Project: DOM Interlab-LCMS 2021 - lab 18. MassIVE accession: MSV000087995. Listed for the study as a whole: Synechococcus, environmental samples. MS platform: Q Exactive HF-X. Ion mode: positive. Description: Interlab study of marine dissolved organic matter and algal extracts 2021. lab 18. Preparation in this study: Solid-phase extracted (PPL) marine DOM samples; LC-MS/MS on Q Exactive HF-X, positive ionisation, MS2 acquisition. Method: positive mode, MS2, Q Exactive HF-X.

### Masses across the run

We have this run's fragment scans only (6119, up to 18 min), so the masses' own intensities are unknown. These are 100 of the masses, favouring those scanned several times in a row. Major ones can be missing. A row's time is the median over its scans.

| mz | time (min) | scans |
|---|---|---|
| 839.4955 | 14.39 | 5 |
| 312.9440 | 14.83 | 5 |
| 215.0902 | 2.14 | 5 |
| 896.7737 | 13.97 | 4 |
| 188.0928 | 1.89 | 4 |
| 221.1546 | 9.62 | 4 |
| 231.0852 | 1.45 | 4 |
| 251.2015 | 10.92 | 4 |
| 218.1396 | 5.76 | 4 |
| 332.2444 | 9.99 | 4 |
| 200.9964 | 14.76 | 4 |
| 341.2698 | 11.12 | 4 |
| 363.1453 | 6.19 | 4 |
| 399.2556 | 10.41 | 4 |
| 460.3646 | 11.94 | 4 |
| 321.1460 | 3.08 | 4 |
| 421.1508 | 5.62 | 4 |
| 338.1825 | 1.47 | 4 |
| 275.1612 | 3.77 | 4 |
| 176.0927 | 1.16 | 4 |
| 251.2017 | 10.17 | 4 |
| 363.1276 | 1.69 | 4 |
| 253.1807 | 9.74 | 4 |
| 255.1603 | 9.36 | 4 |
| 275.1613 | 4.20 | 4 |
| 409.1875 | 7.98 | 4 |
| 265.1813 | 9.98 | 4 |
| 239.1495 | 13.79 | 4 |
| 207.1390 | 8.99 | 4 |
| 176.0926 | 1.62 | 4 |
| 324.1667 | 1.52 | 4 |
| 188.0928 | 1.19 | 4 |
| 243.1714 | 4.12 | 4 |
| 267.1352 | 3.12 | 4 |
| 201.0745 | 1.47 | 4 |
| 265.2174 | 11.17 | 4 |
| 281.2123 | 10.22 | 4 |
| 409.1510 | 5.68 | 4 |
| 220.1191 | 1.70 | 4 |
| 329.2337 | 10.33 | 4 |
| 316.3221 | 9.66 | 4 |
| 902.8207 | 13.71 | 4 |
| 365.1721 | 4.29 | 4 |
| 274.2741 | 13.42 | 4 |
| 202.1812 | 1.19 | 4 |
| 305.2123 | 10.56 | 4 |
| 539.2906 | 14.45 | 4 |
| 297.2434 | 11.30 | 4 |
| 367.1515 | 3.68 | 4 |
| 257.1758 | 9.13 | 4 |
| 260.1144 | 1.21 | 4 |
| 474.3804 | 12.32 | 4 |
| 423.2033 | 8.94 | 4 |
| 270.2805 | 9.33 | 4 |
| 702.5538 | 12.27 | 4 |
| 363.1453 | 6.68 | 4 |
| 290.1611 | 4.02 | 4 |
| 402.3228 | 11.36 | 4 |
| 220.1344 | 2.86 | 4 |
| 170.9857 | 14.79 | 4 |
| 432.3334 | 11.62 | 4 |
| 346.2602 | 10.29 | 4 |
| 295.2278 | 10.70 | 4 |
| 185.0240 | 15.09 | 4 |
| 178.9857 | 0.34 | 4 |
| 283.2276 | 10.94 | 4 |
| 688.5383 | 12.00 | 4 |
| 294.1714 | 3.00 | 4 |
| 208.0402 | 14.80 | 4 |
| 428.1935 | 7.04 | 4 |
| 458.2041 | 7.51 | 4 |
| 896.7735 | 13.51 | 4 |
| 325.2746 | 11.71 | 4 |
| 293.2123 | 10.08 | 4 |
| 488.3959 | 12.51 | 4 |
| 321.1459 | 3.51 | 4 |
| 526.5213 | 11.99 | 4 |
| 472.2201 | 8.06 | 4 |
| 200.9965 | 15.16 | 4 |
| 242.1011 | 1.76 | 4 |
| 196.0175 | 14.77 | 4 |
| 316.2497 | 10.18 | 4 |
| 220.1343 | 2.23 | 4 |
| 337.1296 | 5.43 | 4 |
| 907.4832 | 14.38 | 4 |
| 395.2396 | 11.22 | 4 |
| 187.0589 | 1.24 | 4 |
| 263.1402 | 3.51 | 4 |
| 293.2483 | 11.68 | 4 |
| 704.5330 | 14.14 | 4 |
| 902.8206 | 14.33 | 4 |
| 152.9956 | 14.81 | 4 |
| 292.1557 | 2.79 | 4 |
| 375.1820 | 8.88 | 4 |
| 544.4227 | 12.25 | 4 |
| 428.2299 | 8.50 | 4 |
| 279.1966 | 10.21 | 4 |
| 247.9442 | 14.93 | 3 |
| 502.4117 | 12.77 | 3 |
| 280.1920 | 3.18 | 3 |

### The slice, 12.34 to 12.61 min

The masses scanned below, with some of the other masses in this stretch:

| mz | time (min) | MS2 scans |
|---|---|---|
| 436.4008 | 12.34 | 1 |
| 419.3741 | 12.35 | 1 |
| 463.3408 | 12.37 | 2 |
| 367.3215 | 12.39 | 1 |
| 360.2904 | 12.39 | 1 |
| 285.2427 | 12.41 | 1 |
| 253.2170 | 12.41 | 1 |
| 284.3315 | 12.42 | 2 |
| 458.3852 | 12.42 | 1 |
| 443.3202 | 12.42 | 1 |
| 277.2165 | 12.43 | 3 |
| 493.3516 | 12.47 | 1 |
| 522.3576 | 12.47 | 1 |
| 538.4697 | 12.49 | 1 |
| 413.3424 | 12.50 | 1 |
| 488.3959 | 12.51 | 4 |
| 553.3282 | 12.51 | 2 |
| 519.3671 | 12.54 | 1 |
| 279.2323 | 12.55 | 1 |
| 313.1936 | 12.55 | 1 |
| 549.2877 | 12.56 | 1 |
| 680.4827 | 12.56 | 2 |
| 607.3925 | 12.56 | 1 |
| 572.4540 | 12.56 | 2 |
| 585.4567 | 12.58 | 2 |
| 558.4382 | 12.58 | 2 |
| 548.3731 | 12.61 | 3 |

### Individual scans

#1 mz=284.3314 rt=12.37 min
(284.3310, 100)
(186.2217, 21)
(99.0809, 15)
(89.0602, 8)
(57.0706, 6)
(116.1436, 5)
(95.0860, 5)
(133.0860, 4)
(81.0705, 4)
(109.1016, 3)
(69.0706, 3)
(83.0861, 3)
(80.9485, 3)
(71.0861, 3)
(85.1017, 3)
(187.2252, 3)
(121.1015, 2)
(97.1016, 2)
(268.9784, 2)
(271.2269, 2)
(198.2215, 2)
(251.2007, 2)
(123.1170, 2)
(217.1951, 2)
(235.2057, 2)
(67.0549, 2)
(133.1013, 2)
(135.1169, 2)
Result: Tentative composition C19H42N+. This scan alone may not settle the call.

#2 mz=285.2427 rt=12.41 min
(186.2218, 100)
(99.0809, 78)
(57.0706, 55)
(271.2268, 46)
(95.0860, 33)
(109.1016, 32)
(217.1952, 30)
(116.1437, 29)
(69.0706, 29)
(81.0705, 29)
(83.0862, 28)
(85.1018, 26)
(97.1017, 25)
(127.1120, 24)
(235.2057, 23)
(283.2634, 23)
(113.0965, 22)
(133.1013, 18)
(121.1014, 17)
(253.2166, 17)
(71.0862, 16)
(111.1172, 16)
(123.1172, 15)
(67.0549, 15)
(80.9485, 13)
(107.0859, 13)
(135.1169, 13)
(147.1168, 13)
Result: C17H33O3+; most likely C17H32O3 as [M+H]+. No structure assigned. Estimated probability 0.86.
Peaks: 271.2268 = C16H31O3+ (CH2 lost); 253.2166 = C16H29O2+ (CH4O lost); 235.2057 = C16H27O+; 217.1952 = C16H25+; 147.1168 = C11H15+; 135.1169 = C10H15+; 133.1013 = C10H13+; 127.1120 = C8H15O+; 123.1172 = C9H15+; 121.1014 = C9H13+; 113.0965 = C7H13O+; 111.1172 = C8H15+; 109.1016 = C8H13+; 107.0859 = C8H11+; 99.0809 = C6H11O+; 97.1017 = C7H13+; 95.0860 = C7H11+; 85.1018 = C6H13+; 83.0862 = C6H11+; 81.0705 = C6H9+; 71.0862 = C5H11+; 69.0706 = C5H9+; 67.0549 = C5H7+; 57.0706 = C4H9+

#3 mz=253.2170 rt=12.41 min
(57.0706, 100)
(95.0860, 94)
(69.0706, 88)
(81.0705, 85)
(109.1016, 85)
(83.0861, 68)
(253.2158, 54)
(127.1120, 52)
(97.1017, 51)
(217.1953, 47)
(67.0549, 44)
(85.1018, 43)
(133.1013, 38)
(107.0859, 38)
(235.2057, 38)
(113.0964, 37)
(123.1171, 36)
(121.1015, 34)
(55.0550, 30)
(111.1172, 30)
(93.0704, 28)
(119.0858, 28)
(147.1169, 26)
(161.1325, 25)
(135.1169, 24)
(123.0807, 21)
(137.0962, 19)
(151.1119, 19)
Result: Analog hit: FA 18:1 | [M+H]+ | delta -30.0470 | -C2H6. (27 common, 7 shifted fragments) So [M+H]+ of C16H28O2. Treat the relationship as a lead only.
Peaks: 253.2158 = C16H29O2+ (precursor); 235.2057 = C16H27O+ (H2O lost); 217.1953 = C16H25+ (2 H2O lost); 137.0962 = C9H13O+; 135.1169 = C10H15+; 133.1013 = C10H13+; 127.1120 = C8H15O+; 123.1171 = C9H15+; 123.0807 = C8H11O+; 121.1015 = C9H13+; 119.0858 = C9H11+; 113.0964 = C7H13O+; 111.1172 = C8H15+; 109.1016 = C8H13+; 107.0859 = C8H11+; 97.1017 = C7H13+; 95.0860 = C7H11+; 93.0704 = C7H9+; 85.1018 = C6H13+; 83.0861 = C6H11+; 81.0705 = C6H9+; 69.0706 = C5H9+; 67.0549 = C5H7+; 57.0706 = C4H9+; 55.0550 = C4H7+

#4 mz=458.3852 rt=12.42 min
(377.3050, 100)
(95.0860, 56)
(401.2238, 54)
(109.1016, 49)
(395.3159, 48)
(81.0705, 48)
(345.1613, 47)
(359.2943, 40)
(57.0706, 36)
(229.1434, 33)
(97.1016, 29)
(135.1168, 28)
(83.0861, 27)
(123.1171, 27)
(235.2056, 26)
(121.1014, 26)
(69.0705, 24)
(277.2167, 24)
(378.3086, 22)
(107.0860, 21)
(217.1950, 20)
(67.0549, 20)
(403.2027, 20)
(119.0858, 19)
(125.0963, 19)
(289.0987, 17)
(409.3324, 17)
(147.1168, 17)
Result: C26H52NO5+; most likely C26H48O5 as [M+NH4]+. No structure assigned. Estimated probability 0.88.
Peaks: 409.3324 = C25H45O4+; 395.3159 = C24H43O4+; 377.3050 = C24H41O3+; 359.2943 = C24H39O2+; 235.2056 = C16H27O+; 229.1434 = C12H21O4+; 217.1950 = C16H25+; 147.1168 = C11H15+; 135.1168 = C10H15+; 125.0963 = C8H13O+; 123.1171 = C9H15+; 121.1014 = C9H13+; 119.0858 = C9H11+; 109.1016 = C8H13+; 107.0860 = C8H11+; 97.1016 = C7H13+; 95.0860 = C7H11+; 83.0861 = C6H11+; 81.0705 = C6H9+; 69.0705 = C5H9+; 67.0549 = C5H7+; 57.0706 = C4H9+

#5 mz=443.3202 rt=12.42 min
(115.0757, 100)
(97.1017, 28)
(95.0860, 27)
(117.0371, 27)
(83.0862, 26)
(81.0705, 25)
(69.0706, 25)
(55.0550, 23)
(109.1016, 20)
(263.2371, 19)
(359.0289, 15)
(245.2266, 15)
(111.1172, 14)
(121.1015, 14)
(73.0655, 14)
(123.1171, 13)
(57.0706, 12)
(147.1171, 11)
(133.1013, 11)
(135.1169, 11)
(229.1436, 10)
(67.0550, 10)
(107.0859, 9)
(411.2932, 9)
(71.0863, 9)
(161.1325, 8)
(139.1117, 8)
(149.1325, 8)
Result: Tentative composition C25H47O4S+. Estimated probability 0.65.
Peaks: 411.2932 = C24H43O3S+ (CH4O lost); 263.2371 = C18H31O+; 245.2266 = C18H29+; 229.1436 = C12H21O4+; 161.1325 = C12H17+; 149.1325 = C11H17+; 147.1171 = C11H15+; 139.1117 = C9H15O+; 135.1169 = C10H15+; 133.1013 = C10H13+; 123.1171 = C9H15+; 121.1015 = C9H13+; 117.0371 = C5H9OS+; 115.0757 = C6H11O2+; 111.1172 = C8H15+; 109.1016 = C8H13+; 107.0859 = C8H11+; 97.1017 = C7H13+; 95.0860 = C7H11+; 83.0862 = C6H11+; 81.0705 = C6H9+; 73.0655 = C4H9O+; 71.0863 = C5H11+; 69.0706 = C5H9+; 67.0550 = C5H7+; 57.0706 = C4H9+; 55.0550 = C4H7+

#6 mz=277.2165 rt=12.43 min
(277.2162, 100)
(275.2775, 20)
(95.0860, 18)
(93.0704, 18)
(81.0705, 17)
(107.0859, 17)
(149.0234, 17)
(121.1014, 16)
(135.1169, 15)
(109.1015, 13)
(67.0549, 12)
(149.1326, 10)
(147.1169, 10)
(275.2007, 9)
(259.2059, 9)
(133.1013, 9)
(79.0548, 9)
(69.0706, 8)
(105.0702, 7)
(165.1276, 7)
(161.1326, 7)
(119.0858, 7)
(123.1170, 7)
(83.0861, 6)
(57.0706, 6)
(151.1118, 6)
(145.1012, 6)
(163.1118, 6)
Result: Composition C18H29O2+; not identified further. Estimated probability 1.00.
Peaks: 277.2162 = C18H29O2+ (precursor); 259.2059 = C18H27O+ (H2O lost); 165.1276 = C11H17O+; 163.1118 = C11H15O+; 161.1326 = C12H17+; 151.1118 = C10H15O+; 149.1326 = C11H17+; 147.1169 = C11H15+; 145.1012 = C11H13+; 135.1169 = C10H15+; 133.1013 = C10H13+; 123.1170 = C9H15+; 121.1014 = C9H13+; 119.0858 = C9H11+; 109.1015 = C8H13+; 107.0859 = C8H11+; 105.0702 = C8H9+; 95.0860 = C7H11+; 93.0704 = C7H9+; 83.0861 = C6H11+; 81.0705 = C6H9+; 79.0548 = C6H7+; 69.0706 = C5H9+; 67.0549 = C5H7+; 57.0706 = C4H9+

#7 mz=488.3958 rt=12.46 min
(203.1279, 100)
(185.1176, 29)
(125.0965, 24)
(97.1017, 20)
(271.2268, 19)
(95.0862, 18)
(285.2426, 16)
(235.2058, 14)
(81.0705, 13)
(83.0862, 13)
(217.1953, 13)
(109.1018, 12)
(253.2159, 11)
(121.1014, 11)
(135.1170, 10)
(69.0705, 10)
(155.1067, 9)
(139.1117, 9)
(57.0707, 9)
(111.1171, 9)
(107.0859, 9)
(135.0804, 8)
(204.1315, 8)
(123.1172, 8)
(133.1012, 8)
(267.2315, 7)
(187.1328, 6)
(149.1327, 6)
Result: C27H54NO6+; most likely C27H50O6 as [M+NH4]+. No structure assigned. Estimated probability 0.94. Class: Fatty Acyls.
Peaks: 285.2426 = C17H33O3+; 271.2268 = C16H31O3+; 267.2315 = C17H31O2+; 253.2159 = C16H29O2+; 235.2058 = C16H27O+; 217.1953 = C16H25+; 203.1279 = C10H19O4+; 187.1328 = C10H19O3+; 185.1176 = C10H17O3+; 155.1067 = C9H15O2+; 149.1327 = C11H17+; 139.1117 = C9H15O+; 135.1170 = C10H15+; 135.0804 = C9H11O+; 133.1012 = C10H13+; 125.0965 = C8H13O+; 123.1172 = C9H15+; 121.1014 = C9H13+; 111.1171 = C8H15+; 109.1018 = C8H13+; 107.0859 = C8H11+; 97.1017 = C7H13+; 95.0862 = C7H11+; 83.0862 = C6H11+; 81.0705 = C6H9+; 69.0705 = C5H9+; 57.0707 = C4H9+

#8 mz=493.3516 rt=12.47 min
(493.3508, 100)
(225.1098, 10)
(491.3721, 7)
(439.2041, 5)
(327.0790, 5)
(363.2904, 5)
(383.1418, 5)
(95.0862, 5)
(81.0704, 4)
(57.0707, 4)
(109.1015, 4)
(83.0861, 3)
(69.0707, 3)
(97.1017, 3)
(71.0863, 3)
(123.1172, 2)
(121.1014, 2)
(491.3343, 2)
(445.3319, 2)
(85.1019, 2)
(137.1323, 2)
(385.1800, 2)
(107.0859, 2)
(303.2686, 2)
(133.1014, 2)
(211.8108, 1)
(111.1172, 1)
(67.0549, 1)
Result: Comes out with scan 7, and together they fit one molecule, C27H50O6, as [M+NH4]+ there and [M+Na]+ here. The ion is then C27H50NaO6+.
Peaks: 493.3508 = C27H50NaO6+ (precursor); 445.3319 = C26H46NaO4+ (CH4O2 lost); 363.2904 = C23H39O3+; 303.2686 = C21H35O+; 225.1098 = C10H18NaO4+; 137.1323 = C10H17+; 133.1014 = C10H13+; 123.1172 = C9H15+; 121.1014 = C9H13+; 111.1172 = C8H15+; 109.1015 = C8H13+; 107.0859 = C8H11+; 97.1017 = C7H13+; 95.0862 = C7H11+; 85.1019 = C6H13+; 83.0861 = C6H11+; 81.0704 = C6H9+; 71.0863 = C5H11+; 69.0707 = C5H9+; 67.0549 = C5H7+; 57.0707 = C4H9+

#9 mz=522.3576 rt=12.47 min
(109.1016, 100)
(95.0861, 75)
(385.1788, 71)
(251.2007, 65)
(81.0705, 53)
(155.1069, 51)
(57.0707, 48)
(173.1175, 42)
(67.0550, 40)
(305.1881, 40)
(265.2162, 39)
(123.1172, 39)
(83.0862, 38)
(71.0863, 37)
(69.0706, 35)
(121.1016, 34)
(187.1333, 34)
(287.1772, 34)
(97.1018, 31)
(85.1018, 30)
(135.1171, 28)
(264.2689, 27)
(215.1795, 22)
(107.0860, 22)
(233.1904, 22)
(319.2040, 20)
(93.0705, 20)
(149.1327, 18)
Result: By mass alone: 149.1327 C11H17+, 135.1171 C10H15+, 123.1172 C9H15+, 121.1016 C9H13+, 109.1016 C8H13+, 107.0860 C8H11+, 97.1018 C7H13+, 95.0861 C7H11+, 93.0705 C7H9+, 85.1018 C6H13+, 83.0862 C6H11+, 81.0705 C6H9+, 71.0863 C5H11+, 69.0706 C5H9+, 67.0550 C5H7+, 57.0707 C4H9+. Formula: undetermined. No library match.

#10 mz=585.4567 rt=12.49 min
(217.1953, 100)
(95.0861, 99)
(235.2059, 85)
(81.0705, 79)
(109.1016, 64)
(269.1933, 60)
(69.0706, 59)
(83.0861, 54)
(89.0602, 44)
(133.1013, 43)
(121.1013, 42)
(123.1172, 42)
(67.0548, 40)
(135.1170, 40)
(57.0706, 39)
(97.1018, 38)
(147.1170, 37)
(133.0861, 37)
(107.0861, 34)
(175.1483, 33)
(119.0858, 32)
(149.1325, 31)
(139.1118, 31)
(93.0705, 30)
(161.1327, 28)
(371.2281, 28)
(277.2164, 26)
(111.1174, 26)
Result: By mass alone: 161.1327 C12H17+, 149.1325 C11H17+, 147.1170 C11H15+, 135.1170 C10H15+, 133.1013 C10H13+, 123.1172 C9H15+, 121.1013 C9H13+, 119.0858 C9H11+, 111.1174 C8H15+, 109.1016 C8H13+, 107.0861 C8H11+, 97.1018 C7H13+, 95.0861 C7H11+, 93.0705 C7H9+, 89.0602 C4H9O2+, 83.0861 C6H11+, 81.0705 C6H9+, 69.0706 C5H9+, 67.0548 C5H7+, 57.0706 C4H9+. Often a marker: 89.0602 (polyethylene glycol unit); isomers are possible. Formula: undetermined. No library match.

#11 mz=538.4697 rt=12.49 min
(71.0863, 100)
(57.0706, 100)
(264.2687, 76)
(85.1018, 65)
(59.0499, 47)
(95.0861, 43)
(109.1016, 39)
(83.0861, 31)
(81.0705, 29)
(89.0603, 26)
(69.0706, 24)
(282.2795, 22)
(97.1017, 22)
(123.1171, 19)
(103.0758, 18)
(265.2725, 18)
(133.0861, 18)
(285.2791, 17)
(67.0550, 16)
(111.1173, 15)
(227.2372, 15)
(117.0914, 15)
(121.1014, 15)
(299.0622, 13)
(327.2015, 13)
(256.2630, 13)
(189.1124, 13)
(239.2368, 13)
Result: By mass alone: 123.1171 C9H15+, 121.1014 C9H13+, 111.1173 C8H15+, 109.1016 C8H13+, 103.0758 C5H11O2+, 97.1017 C7H13+, 95.0861 C7H11+, 89.0603 C4H9O2+, 85.1018 C6H13+, 83.0861 C6H11+, 81.0705 C6H9+, 71.0863 C5H11+, 69.0706 C5H9+, 67.0550 C5H7+, 59.0499 C3H7O+, 57.0706 C4H9+. Often a marker: 89.0603 (polyethylene glycol unit); isomers are possible. Formula: undetermined. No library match.

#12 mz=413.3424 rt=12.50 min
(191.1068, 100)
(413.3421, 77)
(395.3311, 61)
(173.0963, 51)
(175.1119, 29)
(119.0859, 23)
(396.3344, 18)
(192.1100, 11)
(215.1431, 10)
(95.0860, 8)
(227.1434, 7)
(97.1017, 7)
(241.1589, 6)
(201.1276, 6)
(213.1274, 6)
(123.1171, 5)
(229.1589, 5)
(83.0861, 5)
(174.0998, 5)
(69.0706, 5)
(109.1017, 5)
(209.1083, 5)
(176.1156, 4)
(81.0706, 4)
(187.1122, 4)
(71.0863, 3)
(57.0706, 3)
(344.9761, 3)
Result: C28H45O2+; most likely C28H44O2 as [M+H]+. No structure assigned. Estimated probability 0.95. Class: Steroids and steroid derivatives.
Peaks: 413.3421 = C28H45O2+ (precursor); 395.3311 = C28H43O+ (H2O lost); 241.1589 = C17H21O+; 229.1589 = C16H21O+; 227.1434 = C16H19O+; 215.1431 = C15H19O+; 213.1274 = C15H17O+; 201.1276 = C14H17O+; 191.1068 = C12H15O2+; 175.1119 = C12H15O+; 173.0963 = C12H13O+; 123.1171 = C9H15+; 119.0859 = C9H11+; 109.1017 = C8H13+; 97.1017 = C7H13+; 95.0860 = C7H11+; 83.0861 = C6H11+; 69.0706 = C5H9+
Ranked candidates for C28H44O2 [M+H]+: CC(C)C(C)CCC(C)C1CCC2C3=C(CCC21C)C1(C)CCC(O)CC1=CC3=O (in silico) 0.20; something else 0.80

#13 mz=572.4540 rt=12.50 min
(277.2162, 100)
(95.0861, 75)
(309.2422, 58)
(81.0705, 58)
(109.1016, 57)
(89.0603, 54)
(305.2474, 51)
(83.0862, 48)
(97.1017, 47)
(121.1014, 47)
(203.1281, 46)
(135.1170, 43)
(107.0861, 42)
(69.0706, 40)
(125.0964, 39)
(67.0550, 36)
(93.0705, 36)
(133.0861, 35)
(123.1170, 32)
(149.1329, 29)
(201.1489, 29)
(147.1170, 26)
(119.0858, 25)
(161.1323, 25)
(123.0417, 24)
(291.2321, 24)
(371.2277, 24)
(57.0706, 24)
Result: C32H62NO7+; most likely C32H58O7 as [M+NH4]+. No structure assigned. Estimated probability 0.96.
Peaks: 309.2422 = C19H33O3+; 305.2474 = C20H33O2+; 291.2321 = C19H31O2+; 277.2162 = C18H29O2+; 203.1281 = C10H19O4+; 201.1489 = C11H21O3+; 161.1323 = C12H17+; 149.1329 = C11H17+; 147.1170 = C11H15+; 135.1170 = C10H15+; 125.0964 = C8H13O+; 123.1170 = C9H15+; 121.1014 = C9H13+; 119.0858 = C9H11+; 109.1016 = C8H13+; 107.0861 = C8H11+; 97.1017 = C7H13+; 95.0861 = C7H11+; 93.0705 = C7H9+; 83.0862 = C6H11+; 81.0705 = C6H9+; 69.0706 = C5H9+; 67.0550 = C5H7+; 57.0706 = C4H9+

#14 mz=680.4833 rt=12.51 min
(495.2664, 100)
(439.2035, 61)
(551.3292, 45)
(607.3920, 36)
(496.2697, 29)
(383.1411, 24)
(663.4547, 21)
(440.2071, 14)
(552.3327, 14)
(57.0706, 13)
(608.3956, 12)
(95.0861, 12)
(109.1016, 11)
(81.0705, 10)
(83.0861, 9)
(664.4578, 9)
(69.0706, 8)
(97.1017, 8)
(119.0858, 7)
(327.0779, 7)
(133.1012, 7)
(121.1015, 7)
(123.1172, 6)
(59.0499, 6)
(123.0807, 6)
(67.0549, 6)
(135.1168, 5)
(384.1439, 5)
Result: Likely Tris(2,4-di-tert-butylphenyl)phosphate, CC(C)(C)c1ccc(OP(=O)(Oc2ccc(C(C)(C)C)cc2C(C)(C)C)Oc2ccc(C(C)(C)C)cc2C(C)(C)C)c(C(C)(C)C)c1 (C42H63O4P, [M+NH4]+). Estimated probability 0.82. Class: Organic phosphoric acids and derivatives.
Peaks: 663.4547 = C42H64O4P+ (NH3 lost); 607.3920 = C38H56O4P+ (C4H11N lost); 551.3292 = C34H48O4P+; 495.2664 = C30H40O4P+; 439.2035 = C26H32O4P+; 383.1411 = C22H24O4P+; 327.0779 = C18H16O4P+; 135.1168 = C10H15+; 133.1012 = C10H13+; 123.1172 = C9H15+; 123.0807 = C8H11O+; 121.1015 = C9H13+; 119.0858 = C9H11+; 109.1016 = C8H13+; 97.1017 = C7H13+; 95.0861 = C7H11+; 83.0861 = C6H11+; 81.0705 = C6H9+; 69.0706 = C5H9+; 67.0549 = C5H7+; 59.0499 = C3H7O+; 57.0706 = C4H9+ from *C(C)(C)C
Ranked candidates for C42H63O4P [M+NH4]+: Tris(2,4-di-tert-butylphenyl)phosphate, CC(C)(C)c1ccc(OP(=O)(Oc2ccc(C(C)(C)C)cc2C(C)(C)C)Oc2ccc(C(C)(C)C)cc2C(C)(C)C)c(C(C)(C)C)c1 0.82; something else 0.18

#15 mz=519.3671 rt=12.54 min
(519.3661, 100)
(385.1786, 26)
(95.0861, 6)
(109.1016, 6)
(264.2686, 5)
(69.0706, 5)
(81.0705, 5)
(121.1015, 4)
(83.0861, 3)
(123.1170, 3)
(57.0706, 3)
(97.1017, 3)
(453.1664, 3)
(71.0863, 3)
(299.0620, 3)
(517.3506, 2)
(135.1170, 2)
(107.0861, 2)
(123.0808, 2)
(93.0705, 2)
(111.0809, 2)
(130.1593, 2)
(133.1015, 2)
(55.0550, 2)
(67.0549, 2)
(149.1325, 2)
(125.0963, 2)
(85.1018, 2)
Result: C29H52NaO6+; most likely C29H52O6 as [M+Na]+. No structure assigned. Another ion of the same compound would help confirm this. Estimated probability 0.82.
Peaks: 519.3661 = C29H52NaO6+ (precursor); 149.1325 = C11H17+; 135.1170 = C10H15+; 133.1015 = C10H13+; 125.0963 = C8H13O+; 123.1170 = C9H15+; 123.0808 = C8H11O+; 121.1015 = C9H13+; 111.0809 = C7H11O+; 109.1016 = C8H13+; 107.0861 = C8H11+; 97.1017 = C7H13+; 95.0861 = C7H11+; 93.0705 = C7H9+; 85.1018 = C6H13+; 83.0861 = C6H11+; 81.0705 = C6H9+; 71.0863 = C5H11+; 69.0706 = C5H9+; 67.0549 = C5H7+; 57.0706 = C4H9+; 55.0550 = C4H7+

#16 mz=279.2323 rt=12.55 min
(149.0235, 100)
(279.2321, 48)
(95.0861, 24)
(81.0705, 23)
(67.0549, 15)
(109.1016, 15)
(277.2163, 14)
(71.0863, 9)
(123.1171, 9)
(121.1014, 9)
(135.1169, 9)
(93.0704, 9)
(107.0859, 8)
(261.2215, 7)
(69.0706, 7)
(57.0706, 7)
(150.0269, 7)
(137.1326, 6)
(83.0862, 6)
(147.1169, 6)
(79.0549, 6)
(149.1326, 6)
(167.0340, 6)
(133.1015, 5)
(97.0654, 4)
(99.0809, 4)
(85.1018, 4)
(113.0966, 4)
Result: Composition C18H31O2+; not identified further. Possibly formed in the source.

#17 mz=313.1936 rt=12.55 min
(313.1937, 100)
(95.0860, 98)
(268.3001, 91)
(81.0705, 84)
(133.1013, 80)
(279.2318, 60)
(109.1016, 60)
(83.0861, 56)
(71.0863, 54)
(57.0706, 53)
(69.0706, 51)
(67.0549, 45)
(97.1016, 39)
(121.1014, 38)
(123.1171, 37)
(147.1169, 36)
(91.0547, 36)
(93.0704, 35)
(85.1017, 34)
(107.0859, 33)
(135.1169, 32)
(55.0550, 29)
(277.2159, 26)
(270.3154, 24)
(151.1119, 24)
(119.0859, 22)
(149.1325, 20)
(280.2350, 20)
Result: Mass differences fit HCl to 277.2159. By mass alone: 149.1325 C11H17+, 147.1169 C11H15+, 135.1169 C10H15+, 133.1013 C10H13+, 123.1171 C9H15+, 121.1014 C9H13+, 119.0859 C9H11+, 109.1016 C8H13+, 107.0859 C8H11+, 97.1016 C7H13+, 95.0860 C7H11+, 93.0704 C7H9+, 91.0547 C7H7+, 85.1017 C6H13+, 83.0861 C6H11+, 81.0705 C6H9+, 71.0863 C5H11+, 69.0706 C5H9+, 67.0549 C5H7+, 57.0706 C4H9+, 55.0550 C4H7+. Often a marker: 91.0547 (benzyl or tropylium); isomers are possible. Formula: undetermined. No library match.

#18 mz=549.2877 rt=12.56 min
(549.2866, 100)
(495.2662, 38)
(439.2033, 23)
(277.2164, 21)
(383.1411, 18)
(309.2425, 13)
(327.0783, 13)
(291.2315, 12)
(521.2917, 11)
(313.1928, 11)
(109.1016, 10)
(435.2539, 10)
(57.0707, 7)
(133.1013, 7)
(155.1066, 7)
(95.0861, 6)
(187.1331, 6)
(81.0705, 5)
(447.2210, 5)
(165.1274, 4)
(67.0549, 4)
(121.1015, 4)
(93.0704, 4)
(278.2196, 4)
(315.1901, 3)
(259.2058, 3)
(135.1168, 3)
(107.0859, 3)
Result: Mass differences fit CO to 521.2917. By mass alone: 135.1168 C10H15+, 133.1013 C10H13+, 121.1015 C9H13+, 109.1016 C8H13+, 107.0859 C8H11+, 95.0861 C7H11+, 93.0704 C7H9+, 81.0705 C6H9+, 67.0549 C5H7+, 57.0707 C4H9+. Formula: undetermined. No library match.

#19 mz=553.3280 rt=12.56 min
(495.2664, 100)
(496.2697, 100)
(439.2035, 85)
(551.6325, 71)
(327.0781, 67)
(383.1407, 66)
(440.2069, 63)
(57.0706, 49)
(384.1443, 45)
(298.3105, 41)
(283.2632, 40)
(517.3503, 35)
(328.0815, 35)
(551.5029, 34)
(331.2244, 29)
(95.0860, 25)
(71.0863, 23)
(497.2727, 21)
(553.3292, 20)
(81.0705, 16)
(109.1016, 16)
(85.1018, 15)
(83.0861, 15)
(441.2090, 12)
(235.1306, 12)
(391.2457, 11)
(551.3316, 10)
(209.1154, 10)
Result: Mass differences fit HCl to 517.3503. By mass alone: 109.1016 C8H13+, 95.0860 C7H11+, 85.1018 C6H13+, 83.0861 C6H11+, 81.0705 C6H9+, 71.0863 C5H11+, 57.0706 C4H9+. Formula: undetermined. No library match.

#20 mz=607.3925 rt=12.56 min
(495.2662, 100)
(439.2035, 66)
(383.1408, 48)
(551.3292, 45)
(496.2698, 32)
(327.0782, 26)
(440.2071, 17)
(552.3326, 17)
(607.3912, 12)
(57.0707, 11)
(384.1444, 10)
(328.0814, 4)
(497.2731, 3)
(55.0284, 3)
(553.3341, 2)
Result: C38H56O4P+; most likely C38H55O4P as [M+H]+. No structure assigned. Estimated probability 0.85.
Peaks: 607.3912 = C38H56O4P+ (precursor); 551.3292 = C34H48O4P+ (C4H8 lost); 495.2662 = C30H40O4P+; 439.2035 = C26H32O4P+; 383.1408 = C22H24O4P+; 327.0782 = C18H16O4P+; 57.0707 = C4H9+
Ranked candidates for C38H55O4P [M+H]+: CC(C)(C)c1ccc(OP(=O)(Oc2ccc(C(C)(C)C)cc2C(C)(C)C)Oc2ccc(C(C)(C)C)cc2C(C)(C)C)cc1 (in silico) 0.20; something else 0.80

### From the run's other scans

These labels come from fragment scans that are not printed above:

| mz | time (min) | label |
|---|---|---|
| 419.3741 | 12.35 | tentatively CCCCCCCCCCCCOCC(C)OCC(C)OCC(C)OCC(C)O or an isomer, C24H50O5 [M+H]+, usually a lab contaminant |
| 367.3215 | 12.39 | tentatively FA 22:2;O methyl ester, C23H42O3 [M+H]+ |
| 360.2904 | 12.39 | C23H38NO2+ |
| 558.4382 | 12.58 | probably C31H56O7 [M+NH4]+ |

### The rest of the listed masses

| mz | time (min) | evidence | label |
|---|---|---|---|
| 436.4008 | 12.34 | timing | probably [M+NH4]+ of the molecule that gives 419.3741 (tentatively CCCCCCCCCCCCOCC(C)OCC(C)OCC(C)OCC(C)O or an isomer), usually a lab contaminant |
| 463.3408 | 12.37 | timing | probably [M+Na]+ of the molecule that gives 458.3852 (C26H48O5) |
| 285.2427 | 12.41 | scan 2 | probably C17H32O3 [M+H]+ |
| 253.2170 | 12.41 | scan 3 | probably C16H28O2 [M+H]+ |
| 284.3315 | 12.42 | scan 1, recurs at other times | tentatively C19H42N+ (perhaps background, or a peak's tail) |
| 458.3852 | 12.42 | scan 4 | probably C26H48O5 [M+NH4]+ |
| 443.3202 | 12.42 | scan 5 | tentatively C25H47O4S+ |
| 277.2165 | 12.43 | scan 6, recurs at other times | C18H29O2+ (perhaps background, or a peak's tail) |
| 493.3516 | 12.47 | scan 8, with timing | probably [M+Na]+ of the molecule that gives 488.3959 (C27H50O6) |
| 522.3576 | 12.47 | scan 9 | unknown |
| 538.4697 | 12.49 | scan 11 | unknown |
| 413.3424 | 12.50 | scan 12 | probably C28H44O2 [M+H]+ |
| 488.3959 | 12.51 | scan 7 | probably C27H50O6 [M+NH4]+ |
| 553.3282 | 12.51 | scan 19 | unknown |
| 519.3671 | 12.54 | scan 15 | probably C29H52O6 [M+Na]+ |
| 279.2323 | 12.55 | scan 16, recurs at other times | probably C18H31O2+ (perhaps background, or a peak's tail) |
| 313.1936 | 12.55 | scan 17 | unknown |
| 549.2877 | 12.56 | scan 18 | unknown |
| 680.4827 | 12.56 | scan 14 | likely Tris(2,4-di-tert-butylphenyl)phosphate, C42H63O4P [M+NH4]+, usually a lab contaminant |
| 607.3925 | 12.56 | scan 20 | probably C38H55O4P [M+H]+ |
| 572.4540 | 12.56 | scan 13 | probably C32H58O7 [M+NH4]+ |
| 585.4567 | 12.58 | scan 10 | unknown |
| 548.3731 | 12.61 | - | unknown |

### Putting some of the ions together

- At 12.35 min, 2 masses probably come from one molecule, tentatively CCCCCCCCCCCCOCC(C)OCC(C)OCC(C)OCC(C)O or an isomer (C24H50O5), usually a lab contaminant: 419.3741 [M+H]+ and 436.4008 [M+NH4]+.
- At 12.42 min, 2 masses probably come from one molecule, C26H48O5: 458.3852 [M+NH4]+ and 463.3408 [M+Na]+.
- At 12.51 min, 2 masses probably come from one molecule, C27H50O6: 488.3959 [M+NH4]+ and 493.3516 [M+Na]+.